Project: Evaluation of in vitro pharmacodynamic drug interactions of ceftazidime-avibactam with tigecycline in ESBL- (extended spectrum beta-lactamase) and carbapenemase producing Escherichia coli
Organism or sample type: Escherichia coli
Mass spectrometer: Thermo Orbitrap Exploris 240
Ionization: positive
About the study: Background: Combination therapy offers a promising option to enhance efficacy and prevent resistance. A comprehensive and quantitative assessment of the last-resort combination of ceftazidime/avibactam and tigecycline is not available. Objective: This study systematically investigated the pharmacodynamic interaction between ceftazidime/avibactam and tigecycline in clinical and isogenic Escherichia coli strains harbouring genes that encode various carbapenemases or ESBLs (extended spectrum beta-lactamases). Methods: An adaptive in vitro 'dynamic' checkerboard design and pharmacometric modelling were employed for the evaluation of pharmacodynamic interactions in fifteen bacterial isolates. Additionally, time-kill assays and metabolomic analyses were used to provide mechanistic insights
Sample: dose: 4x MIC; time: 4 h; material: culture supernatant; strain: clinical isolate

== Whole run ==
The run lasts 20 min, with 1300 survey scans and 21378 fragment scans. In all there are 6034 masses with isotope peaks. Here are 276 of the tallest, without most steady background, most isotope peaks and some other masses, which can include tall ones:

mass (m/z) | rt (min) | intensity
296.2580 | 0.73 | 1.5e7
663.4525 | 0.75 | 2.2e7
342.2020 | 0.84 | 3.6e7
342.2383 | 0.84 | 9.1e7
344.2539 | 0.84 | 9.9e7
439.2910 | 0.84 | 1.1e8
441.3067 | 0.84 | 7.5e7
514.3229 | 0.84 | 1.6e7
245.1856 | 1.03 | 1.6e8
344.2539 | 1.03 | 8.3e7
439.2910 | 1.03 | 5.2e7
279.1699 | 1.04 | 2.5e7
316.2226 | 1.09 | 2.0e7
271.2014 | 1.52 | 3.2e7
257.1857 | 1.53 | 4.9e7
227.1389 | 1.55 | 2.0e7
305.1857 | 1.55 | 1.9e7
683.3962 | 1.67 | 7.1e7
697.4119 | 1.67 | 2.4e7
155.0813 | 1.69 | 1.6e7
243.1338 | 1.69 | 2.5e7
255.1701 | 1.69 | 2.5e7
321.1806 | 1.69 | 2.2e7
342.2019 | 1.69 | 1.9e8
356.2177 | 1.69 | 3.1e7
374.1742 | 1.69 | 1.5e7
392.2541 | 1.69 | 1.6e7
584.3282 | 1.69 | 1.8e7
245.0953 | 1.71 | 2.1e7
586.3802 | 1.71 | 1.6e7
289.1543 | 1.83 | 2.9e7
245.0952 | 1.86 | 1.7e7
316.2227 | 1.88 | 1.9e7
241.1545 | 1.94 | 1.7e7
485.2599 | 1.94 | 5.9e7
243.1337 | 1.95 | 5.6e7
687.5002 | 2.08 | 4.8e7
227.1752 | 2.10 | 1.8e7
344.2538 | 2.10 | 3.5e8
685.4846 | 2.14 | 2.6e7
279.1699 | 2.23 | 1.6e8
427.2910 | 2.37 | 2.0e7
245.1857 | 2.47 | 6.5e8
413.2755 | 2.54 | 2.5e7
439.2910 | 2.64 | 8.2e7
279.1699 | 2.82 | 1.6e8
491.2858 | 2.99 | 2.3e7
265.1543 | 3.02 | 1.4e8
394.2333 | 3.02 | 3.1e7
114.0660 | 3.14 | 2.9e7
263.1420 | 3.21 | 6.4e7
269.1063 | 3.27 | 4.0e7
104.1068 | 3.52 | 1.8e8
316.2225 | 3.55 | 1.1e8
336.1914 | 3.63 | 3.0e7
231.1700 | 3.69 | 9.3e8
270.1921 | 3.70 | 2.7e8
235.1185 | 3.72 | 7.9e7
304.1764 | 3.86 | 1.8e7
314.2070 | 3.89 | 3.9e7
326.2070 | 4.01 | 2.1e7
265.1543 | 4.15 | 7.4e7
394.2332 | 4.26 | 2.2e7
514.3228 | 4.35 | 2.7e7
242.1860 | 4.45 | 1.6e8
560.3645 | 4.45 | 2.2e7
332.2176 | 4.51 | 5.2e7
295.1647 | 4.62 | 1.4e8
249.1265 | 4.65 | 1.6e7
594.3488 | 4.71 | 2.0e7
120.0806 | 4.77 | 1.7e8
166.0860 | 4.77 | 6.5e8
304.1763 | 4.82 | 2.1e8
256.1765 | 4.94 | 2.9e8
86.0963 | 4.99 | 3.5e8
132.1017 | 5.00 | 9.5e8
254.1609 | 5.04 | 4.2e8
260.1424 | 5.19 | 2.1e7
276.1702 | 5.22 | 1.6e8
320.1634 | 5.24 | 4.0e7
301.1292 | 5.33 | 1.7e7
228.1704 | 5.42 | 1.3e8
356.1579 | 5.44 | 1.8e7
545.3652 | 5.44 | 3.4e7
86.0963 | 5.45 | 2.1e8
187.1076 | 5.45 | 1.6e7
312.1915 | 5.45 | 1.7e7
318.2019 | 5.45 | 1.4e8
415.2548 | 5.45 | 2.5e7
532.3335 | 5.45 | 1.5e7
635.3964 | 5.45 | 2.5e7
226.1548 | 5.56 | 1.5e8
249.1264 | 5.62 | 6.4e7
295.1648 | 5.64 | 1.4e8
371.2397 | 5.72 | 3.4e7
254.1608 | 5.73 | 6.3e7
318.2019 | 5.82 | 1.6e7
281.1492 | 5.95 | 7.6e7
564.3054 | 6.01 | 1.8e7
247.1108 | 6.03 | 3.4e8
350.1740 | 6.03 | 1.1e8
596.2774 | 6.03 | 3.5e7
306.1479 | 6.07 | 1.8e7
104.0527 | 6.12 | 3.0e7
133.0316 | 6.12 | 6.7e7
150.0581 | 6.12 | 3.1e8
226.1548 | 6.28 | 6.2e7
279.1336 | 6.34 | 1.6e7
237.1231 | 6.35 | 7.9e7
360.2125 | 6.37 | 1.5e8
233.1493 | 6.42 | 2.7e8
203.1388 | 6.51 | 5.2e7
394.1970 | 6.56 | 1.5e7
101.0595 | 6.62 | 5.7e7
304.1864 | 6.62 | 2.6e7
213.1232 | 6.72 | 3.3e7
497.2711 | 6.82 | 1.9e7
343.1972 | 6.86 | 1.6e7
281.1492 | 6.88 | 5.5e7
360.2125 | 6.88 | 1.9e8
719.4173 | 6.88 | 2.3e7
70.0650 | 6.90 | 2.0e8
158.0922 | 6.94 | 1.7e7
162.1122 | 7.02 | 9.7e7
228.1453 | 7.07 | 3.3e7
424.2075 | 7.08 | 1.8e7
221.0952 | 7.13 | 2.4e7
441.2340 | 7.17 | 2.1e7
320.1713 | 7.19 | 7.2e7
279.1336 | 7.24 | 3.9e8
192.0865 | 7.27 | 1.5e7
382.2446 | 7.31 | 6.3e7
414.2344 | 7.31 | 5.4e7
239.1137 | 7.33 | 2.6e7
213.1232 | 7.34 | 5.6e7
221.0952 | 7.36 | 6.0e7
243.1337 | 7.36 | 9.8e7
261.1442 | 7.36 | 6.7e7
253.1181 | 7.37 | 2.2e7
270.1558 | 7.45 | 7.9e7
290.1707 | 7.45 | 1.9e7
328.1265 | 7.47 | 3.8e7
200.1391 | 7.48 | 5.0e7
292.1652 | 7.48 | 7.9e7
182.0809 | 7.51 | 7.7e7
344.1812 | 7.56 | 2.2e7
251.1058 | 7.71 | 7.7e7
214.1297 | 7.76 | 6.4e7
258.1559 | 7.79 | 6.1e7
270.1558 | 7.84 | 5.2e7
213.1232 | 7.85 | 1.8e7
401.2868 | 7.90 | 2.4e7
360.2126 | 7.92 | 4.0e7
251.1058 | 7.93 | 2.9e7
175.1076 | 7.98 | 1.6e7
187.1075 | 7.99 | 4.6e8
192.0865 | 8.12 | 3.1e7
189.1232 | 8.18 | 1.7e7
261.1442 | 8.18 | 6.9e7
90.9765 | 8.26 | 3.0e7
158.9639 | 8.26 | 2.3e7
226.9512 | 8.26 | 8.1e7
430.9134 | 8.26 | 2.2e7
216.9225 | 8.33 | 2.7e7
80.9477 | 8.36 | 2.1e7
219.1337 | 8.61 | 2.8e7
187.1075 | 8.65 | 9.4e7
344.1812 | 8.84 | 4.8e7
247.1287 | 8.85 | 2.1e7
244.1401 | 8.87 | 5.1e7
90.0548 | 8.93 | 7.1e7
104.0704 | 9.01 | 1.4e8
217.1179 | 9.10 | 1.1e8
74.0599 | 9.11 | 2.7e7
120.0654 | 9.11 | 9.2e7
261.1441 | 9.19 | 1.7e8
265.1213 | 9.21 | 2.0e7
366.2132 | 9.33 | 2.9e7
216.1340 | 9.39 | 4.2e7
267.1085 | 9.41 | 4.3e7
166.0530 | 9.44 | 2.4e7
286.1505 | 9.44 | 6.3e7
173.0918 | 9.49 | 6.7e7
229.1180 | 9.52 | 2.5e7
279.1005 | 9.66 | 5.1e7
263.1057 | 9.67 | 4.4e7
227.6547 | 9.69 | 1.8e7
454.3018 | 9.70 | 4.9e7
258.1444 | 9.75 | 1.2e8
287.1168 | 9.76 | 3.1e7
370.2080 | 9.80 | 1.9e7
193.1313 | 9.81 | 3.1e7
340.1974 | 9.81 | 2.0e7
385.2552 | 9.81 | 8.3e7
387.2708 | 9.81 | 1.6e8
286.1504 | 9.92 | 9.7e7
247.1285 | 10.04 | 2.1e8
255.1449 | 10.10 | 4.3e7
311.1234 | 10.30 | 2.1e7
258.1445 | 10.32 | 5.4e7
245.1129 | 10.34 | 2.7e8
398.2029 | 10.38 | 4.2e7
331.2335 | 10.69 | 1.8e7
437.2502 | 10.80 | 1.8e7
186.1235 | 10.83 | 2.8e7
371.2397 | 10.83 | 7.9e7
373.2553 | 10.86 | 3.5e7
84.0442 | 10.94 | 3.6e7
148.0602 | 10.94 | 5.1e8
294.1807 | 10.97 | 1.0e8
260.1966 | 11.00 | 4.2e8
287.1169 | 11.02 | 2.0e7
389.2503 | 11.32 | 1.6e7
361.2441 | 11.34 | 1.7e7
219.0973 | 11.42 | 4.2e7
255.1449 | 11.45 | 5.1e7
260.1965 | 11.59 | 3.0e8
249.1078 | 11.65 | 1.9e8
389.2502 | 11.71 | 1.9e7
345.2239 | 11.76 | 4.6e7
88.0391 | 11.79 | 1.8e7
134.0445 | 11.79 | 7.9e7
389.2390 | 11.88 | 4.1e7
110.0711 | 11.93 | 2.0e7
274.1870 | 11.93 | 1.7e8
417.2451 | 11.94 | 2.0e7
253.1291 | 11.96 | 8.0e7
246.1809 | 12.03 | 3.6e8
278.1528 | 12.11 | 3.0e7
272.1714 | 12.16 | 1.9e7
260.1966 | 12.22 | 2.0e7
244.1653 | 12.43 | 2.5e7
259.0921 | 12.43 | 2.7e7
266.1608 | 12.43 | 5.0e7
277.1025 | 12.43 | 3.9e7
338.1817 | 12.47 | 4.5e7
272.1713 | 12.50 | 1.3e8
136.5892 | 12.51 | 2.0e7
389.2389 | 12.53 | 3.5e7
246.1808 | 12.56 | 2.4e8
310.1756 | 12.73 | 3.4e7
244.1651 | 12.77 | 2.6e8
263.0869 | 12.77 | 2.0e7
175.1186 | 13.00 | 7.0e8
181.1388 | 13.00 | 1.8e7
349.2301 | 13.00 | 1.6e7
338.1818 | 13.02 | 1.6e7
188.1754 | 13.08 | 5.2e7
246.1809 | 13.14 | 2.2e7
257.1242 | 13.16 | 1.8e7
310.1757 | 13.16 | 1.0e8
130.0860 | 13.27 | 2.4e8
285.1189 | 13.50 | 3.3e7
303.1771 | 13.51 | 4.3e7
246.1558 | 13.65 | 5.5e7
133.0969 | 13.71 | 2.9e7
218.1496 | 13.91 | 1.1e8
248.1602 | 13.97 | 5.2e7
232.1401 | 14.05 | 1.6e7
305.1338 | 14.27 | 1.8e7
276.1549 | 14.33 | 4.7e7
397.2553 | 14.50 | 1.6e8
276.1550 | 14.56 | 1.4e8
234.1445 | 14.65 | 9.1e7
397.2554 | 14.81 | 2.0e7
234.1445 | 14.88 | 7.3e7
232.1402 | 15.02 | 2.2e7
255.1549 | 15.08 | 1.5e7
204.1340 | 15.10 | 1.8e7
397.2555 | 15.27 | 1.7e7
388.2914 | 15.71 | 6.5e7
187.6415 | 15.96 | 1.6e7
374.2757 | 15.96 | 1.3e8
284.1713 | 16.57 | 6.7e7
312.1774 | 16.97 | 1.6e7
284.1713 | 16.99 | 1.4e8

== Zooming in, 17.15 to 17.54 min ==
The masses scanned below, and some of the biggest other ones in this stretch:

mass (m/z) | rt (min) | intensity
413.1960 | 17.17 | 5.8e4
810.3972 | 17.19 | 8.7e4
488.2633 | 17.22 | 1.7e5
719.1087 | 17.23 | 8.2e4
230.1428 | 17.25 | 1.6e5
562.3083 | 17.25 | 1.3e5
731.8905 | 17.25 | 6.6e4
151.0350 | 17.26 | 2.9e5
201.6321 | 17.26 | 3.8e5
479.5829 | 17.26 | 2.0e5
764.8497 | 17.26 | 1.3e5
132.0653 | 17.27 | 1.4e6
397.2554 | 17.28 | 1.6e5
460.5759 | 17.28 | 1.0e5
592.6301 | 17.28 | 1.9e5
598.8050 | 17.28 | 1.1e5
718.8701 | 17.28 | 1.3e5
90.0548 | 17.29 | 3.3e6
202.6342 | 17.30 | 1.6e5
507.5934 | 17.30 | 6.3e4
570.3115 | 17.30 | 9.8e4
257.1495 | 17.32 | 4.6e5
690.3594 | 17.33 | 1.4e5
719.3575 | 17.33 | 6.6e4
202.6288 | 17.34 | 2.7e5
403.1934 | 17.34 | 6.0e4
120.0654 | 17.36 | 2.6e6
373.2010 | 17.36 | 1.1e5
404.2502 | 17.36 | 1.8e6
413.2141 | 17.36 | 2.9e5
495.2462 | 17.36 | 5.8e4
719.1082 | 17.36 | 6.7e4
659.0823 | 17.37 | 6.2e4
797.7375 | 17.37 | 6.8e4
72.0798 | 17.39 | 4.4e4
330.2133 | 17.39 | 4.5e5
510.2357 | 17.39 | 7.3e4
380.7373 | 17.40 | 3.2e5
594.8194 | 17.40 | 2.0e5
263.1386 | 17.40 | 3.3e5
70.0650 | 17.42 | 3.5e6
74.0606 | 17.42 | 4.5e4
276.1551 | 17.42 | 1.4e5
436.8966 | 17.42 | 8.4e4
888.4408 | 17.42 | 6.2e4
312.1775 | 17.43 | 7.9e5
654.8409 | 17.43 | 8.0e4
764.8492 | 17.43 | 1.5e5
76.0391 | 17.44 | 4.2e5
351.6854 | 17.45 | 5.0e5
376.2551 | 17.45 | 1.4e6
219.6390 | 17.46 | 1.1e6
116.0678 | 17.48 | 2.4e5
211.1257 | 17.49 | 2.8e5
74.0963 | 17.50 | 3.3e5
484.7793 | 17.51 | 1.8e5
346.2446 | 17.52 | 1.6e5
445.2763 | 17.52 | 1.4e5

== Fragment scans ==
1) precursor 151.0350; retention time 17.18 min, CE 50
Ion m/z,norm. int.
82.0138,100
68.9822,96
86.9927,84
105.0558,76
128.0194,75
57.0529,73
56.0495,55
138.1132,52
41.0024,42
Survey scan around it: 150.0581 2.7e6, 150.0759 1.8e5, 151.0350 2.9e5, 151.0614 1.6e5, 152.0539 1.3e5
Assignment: Likely magnesium adduct ion: MgC5H7N2O2+.

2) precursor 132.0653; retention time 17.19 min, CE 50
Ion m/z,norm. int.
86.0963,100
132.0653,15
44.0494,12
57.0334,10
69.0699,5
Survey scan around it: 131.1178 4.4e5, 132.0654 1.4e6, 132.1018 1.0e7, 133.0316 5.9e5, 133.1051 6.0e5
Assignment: Ion formula C5H10NO3+; adduct and structure open. Much of the strong signal is not assigned to this ion. The spectrum may be mixed.

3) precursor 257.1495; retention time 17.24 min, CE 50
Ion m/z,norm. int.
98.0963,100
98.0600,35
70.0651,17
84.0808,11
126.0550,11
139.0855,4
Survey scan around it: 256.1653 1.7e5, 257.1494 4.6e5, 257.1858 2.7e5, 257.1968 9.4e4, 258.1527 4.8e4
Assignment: Likely formula C12H20N2O4 ([M+H]+, ion C12H21N2O4+). Likely class: Carboxylic acids and derivatives.
Structure candidates for C12H20N2O4 [M+H]+, most likely first: CCC(C)C(NC(=O)CN1CCCC1=O)C(=O)O: 10%; CC(C)CC(NC(=O)C1CCCN1C=O)C(=O)O (in silico): 6%; CCC(C)C(NC(=O)C1CCCN1C=O)C(=O)O (in silico): 5%; CC(C)CC(NC(=O)CN1CCCC1=O)C(=O)O: 3%; not listed: 76%
Assigned peaks: m/z 139.0855 C7H11N2O+; m/z 126.0550 C6H8NO2+; m/z 98.0963 C6H12N+; m/z 98.0600 C5H8NO+; m/z 84.0808 C5H10N+; m/z 70.0651 C4H8N+

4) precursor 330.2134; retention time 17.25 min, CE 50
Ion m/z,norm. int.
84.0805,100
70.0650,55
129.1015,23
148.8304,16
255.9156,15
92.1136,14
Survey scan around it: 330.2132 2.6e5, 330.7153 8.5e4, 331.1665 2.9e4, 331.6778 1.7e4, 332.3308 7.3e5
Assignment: Likely formula C14H27N5O4 ([M+H]+, ion C14H28N5O4+).
Assigned peaks: m/z 129.1015 C6H13N2O+; m/z 84.0805 C5H10N+; m/z 70.0650 C4H8N+

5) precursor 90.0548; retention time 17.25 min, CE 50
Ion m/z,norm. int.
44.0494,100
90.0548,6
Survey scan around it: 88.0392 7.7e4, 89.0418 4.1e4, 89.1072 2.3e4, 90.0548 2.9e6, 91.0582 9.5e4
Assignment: Tentatively Alanine, CC(N)C(=O)O (C3H7NO2, [M+H]+). Likely class: Carboxylic acids and derivatives.
Structure candidates for C3H7NO2 [M+H]+, most likely first: Alanine, CC(N)C(=O)O: 51%; Sarcosine, CNCC(=O)O: 13%; not listed: 36%
Assigned peaks: m/z 90.0548 precursor; m/z 44.0494 C2H6N+ (loss of CH2O2)

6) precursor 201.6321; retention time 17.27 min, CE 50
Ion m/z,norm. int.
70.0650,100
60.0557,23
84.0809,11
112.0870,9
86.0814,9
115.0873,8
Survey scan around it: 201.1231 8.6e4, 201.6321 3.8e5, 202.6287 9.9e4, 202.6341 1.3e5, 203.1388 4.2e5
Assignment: Formula: undetermined. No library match.

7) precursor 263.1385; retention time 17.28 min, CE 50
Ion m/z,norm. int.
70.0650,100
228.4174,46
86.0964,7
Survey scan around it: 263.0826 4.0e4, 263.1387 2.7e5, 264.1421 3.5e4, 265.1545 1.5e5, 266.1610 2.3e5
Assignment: Likely formula C14H18N2O3 ([M+H]+, ion C14H19N2O3+).
Assigned peaks: m/z 86.0964 C5H12N+; m/z 70.0650 C4H8N+

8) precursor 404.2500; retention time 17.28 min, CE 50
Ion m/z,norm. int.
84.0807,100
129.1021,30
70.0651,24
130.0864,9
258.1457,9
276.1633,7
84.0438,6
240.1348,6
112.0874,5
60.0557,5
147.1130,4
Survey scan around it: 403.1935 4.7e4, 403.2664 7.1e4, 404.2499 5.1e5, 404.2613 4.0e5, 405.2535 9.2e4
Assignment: Tentatively lysylglutamyllysine, NCCCCC(N)C(=O)NC(CCC(=O)O)C(=O)NC(CCCCN)C(=O)O or a related isomer (C17H33N5O6, [M+H]+). Likely class: Polypeptides.
Assigned peaks: m/z 240.1348 C11H18N3O3+; m/z 147.1130 C6H15N2O2+; m/z 130.0864 C6H12NO2+; m/z 129.1021 C6H13N2O+; m/z 112.0874 C5H10N3+; m/z 84.0807 C5H10N+; m/z 84.0438 C4H6NO+; m/z 70.0651 C4H8N+

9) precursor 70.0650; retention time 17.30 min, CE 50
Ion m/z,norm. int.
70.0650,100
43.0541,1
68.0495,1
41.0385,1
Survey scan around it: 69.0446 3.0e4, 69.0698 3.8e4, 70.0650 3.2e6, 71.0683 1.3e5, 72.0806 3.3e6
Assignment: Ion formula C4H8N+; adduct and structure open.
Assigned peaks: m/z 70.0650 precursor; m/z 43.0541 C3H7+ (loss of HCN); m/z 41.0385 C3H5+ (loss of CH3N)

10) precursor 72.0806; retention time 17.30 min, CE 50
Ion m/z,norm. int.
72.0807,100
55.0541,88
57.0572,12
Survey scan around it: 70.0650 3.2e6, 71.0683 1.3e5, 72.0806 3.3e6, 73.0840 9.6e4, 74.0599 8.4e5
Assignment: Ion formula C4H10N+; adduct and structure open. Possibly formed in the source.
Assigned peaks: m/z 72.0807 precursor; m/z 55.0541 C4H7+ (loss of NH3)

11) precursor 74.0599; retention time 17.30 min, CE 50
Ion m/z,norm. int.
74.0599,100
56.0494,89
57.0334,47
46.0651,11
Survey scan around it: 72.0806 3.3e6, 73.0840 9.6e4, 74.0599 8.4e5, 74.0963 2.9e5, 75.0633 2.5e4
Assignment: Likely formula C3H7NO ([M+H]+, ion C3H8NO+).
Structure candidates for C3H7NO [M+H]+, most likely first: Aminoacetone, CC(=O)CN: 39%; Propanamide, CCC(N)=O: 9%; 2-aminoprop-2-en-1-ol, C=C(N)CO: 3%; not listed: 49%
Assigned peaks: m/z 74.0599 precursor; m/z 57.0334 C3H5O+ (loss of NH3); m/z 56.0494 C3H6N+ (loss of H2O); m/z 46.0651 C2H8N+ (loss of CO)

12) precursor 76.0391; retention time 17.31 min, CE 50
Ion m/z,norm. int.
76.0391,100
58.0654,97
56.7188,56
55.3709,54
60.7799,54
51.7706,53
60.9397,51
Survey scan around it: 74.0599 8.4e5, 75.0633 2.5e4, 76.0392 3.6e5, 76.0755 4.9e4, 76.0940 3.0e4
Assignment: Best ion formula, uncertain: C2H6NO2+. This scan alone may not settle the call. Much of the strong signal is not assigned to this ion.

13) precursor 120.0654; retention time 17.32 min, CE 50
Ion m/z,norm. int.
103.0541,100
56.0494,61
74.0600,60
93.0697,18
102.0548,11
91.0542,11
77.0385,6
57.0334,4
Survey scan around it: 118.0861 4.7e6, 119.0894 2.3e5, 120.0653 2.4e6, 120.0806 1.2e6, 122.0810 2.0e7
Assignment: Ion formula C4H10NO3+; adduct and structure open. Likely class: Carboxylic acids and derivatives.
Assigned peaks: m/z 102.0548 C4H8NO2+ (loss of H2O); m/z 74.0600 C3H8NO+ (loss of CH2O2); m/z 57.0334 C3H5O+ (loss of CH5NO2); m/z 56.0494 C3H6N+ (loss of CH2O2 + H2O)

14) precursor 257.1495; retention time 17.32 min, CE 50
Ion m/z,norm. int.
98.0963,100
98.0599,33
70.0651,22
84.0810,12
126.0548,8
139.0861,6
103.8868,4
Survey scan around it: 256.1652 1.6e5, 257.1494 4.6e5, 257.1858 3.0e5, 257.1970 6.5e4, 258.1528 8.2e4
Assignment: Likely formula C12H20N2O4 ([M+H]+, ion C12H21N2O4+). Likely class: Carboxylic acids and derivatives.
Structure candidates for C12H20N2O4 [M+H]+, most likely first: CCC(C)C(NC(=O)CN1CCCC1=O)C(=O)O: 10%; CC(C)CC(NC(=O)C1CCCN1C=O)C(=O)O (in silico): 6%; CCC(C)C(NC(=O)C1CCCN1C=O)C(=O)O (in silico): 5%; CC(C)CC(NC(=O)CN1CCCC1=O)C(=O)O: 3%; not listed: 76%
Assigned peaks: m/z 139.0861 C7H11N2O+; m/z 126.0548 C6H8NO2+; m/z 98.0963 C6H12N+; m/z 98.0599 C5H8NO+; m/z 84.0810 C5H10N+; m/z 70.0651 C4H8N+

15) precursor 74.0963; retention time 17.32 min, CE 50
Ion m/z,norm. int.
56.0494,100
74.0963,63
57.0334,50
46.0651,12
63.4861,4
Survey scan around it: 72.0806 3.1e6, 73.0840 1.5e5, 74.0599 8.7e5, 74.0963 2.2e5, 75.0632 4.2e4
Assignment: Best ion formula, uncertain: C4H12N+. The spectrum may be mixed.

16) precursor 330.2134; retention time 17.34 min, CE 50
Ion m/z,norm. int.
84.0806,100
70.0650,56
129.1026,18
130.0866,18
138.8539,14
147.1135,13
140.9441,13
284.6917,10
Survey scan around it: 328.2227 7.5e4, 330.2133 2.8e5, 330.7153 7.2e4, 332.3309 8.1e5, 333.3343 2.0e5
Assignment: Likely formula C14H27N5O4 ([M+H]+, ion C14H28N5O4+).
Assigned peaks: m/z 147.1135 C6H15N2O2+; m/z 130.0866 C6H12NO2+; m/z 129.1026 C6H13N2O+; m/z 84.0806 C5H10N+; m/z 70.0650 C4H8N+

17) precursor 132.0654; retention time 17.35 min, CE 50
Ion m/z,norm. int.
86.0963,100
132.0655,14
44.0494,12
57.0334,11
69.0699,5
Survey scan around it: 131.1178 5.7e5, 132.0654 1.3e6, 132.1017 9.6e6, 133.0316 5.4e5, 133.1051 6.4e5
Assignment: Ion formula C5H10NO3+; adduct and structure open. Much of the strong signal is not assigned to this ion. The spectrum may be mixed.

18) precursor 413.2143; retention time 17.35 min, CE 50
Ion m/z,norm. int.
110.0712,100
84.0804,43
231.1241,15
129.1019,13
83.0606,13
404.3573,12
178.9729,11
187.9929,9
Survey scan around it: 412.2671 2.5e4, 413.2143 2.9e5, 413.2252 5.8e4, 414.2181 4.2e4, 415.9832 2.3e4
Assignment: Tentatively NCCCCC(NC(=O)C(N)Cc1cnc[nH]1)C(=O)NC(CCC(=O)O)C(=O)O or a related isomer (C17H28N6O6, [M+H]+). Likely class: Polypeptides.
Assigned peaks: m/z 231.1241 C12H15N4O+; m/z 187.9929 C4H2N3O6+; m/z 129.1019 C6H13N2O+; m/z 110.0712 C5H8N3+; m/z 84.0804 C5H10N+; m/z 83.0606 C4H7N2+

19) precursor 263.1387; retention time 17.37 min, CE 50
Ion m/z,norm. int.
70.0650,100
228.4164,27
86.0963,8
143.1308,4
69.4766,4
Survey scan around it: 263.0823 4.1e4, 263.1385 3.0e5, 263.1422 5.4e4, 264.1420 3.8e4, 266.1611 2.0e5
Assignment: Likely formula C14H18N2O3 ([M+H]+, ion C14H19N2O3+).
Structure candidates for C14H18N2O3 [M+H]+, most likely first: Prolylyphenylalanine, O=C(O)C(Cc1ccccc1)NC(=O)C1CCCN1: 23%; not listed: 77%
Assigned peaks: m/z 86.0963 C5H12N+; m/z 70.0650 C4H8N+

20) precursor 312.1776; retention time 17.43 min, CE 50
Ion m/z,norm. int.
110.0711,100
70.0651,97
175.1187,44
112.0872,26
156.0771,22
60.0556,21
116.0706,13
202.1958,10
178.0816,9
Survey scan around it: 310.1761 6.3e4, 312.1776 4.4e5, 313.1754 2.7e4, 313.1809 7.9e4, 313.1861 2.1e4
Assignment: Tentatively arginylhistidine, N=C(N)NCCCC(N)C(=O)NC(Cc1cnc[nH]1)C(=O)O or a related isomer (C12H21N7O3, [M+H]+). Likely class: Carboxylic acids and derivatives.
Structure candidates for C12H21N7O3 [M+H]+, most likely first: arginylhistidine, N=C(N)NCCCC(N)C(=O)NC(Cc1cnc[nH]1)C(=O)O: 32%; histidylarginine, NC(N)=NCCCC(NC(=O)C(N)Cc1cnc[nH]1)C(=O)O: 5%; not listed: 63%
Assigned peaks: m/z 175.1187 C6H15N4O2+; m/z 156.0771 C6H10N3O2+; m/z 116.0706 C5H10NO2+; m/z 112.0872 C5H10N3+; m/z 110.0711 C5H8N3+; m/z 70.0651 C4H8N+

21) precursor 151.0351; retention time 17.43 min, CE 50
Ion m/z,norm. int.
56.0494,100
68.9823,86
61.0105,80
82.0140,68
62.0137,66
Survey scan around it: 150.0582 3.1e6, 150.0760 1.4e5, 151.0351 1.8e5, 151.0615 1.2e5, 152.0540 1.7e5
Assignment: Likely magnesium adduct ion: MgC5H7N2O2+. This scan alone may not settle the call.

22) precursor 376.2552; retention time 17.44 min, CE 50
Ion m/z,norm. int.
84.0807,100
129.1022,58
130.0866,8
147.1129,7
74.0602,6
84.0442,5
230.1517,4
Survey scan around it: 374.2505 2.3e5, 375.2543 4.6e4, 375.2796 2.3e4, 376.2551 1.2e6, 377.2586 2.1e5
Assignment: Likely formula C16H33N5O5 ([M+H]+, ion C16H34N5O5+). Likely class: Polypeptides.
Structure candidates for C16H33N5O5 [M+H]+, most likely first: lysylthreonyllysine, CC(O)C(NC(=O)C(N)CCCCN)C(=O)NC(CCCCN)C(=O)O: 21%; threonyllysyllysine, CC(O)C(N)C(=O)NC(CCCCN)C(=O)NC(CCCCN)C(=O)O: 6%; not listed: 73%
Assigned peaks: m/z 147.1129 C6H15N2O2+; m/z 130.0866 C6H12NO2+; m/z 129.1022 C6H13N2O+; m/z 84.0807 C5H10N+; m/z 84.0442 C4H6NO+; m/z 74.0602 C3H8NO+

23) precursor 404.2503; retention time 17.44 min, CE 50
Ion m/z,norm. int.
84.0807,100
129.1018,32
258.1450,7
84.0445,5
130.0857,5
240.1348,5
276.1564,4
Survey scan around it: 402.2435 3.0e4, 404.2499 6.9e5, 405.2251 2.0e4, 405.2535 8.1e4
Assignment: Tentatively lysylglutamyllysine, NCCCCC(N)C(=O)NC(CCC(=O)O)C(=O)NC(CCCCN)C(=O)O or a related isomer (C17H33N5O6, [M+H]+). Likely class: Polypeptides.
Assigned peaks: m/z 258.1450 C11H20N3O4+; m/z 240.1348 C11H18N3O3+; m/z 130.0857 C6H12NO2+; m/z 129.1018 C6H13N2O+; m/z 84.0807 C5H10N+; m/z 84.0445 C4H6NO+

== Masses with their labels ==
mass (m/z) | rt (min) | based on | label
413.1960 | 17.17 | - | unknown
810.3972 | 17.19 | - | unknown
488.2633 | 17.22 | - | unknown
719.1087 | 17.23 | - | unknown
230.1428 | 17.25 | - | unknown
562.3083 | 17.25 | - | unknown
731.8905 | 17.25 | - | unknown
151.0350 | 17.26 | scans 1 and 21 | probably a magnesium adduct ion
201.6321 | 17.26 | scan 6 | unknown
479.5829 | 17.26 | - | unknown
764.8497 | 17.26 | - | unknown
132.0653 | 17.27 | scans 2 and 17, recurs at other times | probably C5H10NO3+ (the spectrum may be mixed) (perhaps background, or a peak's tail)
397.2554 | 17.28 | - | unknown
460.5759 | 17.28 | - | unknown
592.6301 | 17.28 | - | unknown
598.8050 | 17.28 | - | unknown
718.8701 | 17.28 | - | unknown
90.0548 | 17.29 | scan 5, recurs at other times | tentatively Alanine, C3H7NO2 [M+H]+ (perhaps background, or a peak's tail)
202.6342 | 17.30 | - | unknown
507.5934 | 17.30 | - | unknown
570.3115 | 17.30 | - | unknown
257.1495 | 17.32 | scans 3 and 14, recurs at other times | probably C12H20N2O4 [M+H]+ (perhaps background, or a peak's tail)
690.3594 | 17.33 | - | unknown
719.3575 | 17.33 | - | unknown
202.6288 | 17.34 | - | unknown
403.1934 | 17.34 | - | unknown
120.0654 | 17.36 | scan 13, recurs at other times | C4H10NO3+ (perhaps background, or a peak's tail)
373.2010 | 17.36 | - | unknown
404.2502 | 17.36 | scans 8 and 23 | tentatively lysylglutamyllysine or an isomer, C17H33N5O6 [M+H]+
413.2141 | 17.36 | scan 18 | tentatively NCCCCC(NC(=O)C(N)Cc1cnc[nH]1)C(=O)NC(CCC(=O)O)C(=O)O or an isomer, C17H28N6O6 [M+H]+
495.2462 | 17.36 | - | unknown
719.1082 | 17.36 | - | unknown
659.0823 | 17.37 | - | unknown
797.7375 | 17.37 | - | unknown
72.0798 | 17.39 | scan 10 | C4H10N+
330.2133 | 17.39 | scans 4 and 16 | probably C14H27N5O4 [M+H]+
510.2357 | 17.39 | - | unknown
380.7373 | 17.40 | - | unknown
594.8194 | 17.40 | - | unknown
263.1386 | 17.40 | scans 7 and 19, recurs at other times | probably C14H18N2O3 [M+H]+ (perhaps background, or a peak's tail)
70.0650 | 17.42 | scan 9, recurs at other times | C4H8N+ (perhaps background, or a peak's tail)
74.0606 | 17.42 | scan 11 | probably C3H7NO [M+H]+
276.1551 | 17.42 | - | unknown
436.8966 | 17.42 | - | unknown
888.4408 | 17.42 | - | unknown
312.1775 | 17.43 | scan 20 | tentatively arginylhistidine or an isomer, C12H21N7O3 [M+H]+
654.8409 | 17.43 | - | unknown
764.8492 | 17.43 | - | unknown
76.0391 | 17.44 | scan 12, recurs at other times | tentatively C2H6NO2+ (the spectrum may be mixed) (perhaps background, or a peak's tail)
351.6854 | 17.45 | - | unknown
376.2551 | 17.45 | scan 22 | probably C16H33N5O5 [M+H]+
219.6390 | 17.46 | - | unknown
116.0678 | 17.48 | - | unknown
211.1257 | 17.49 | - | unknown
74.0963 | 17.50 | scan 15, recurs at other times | tentatively C4H12N+ (the spectrum may be mixed) (perhaps background, or a peak's tail)
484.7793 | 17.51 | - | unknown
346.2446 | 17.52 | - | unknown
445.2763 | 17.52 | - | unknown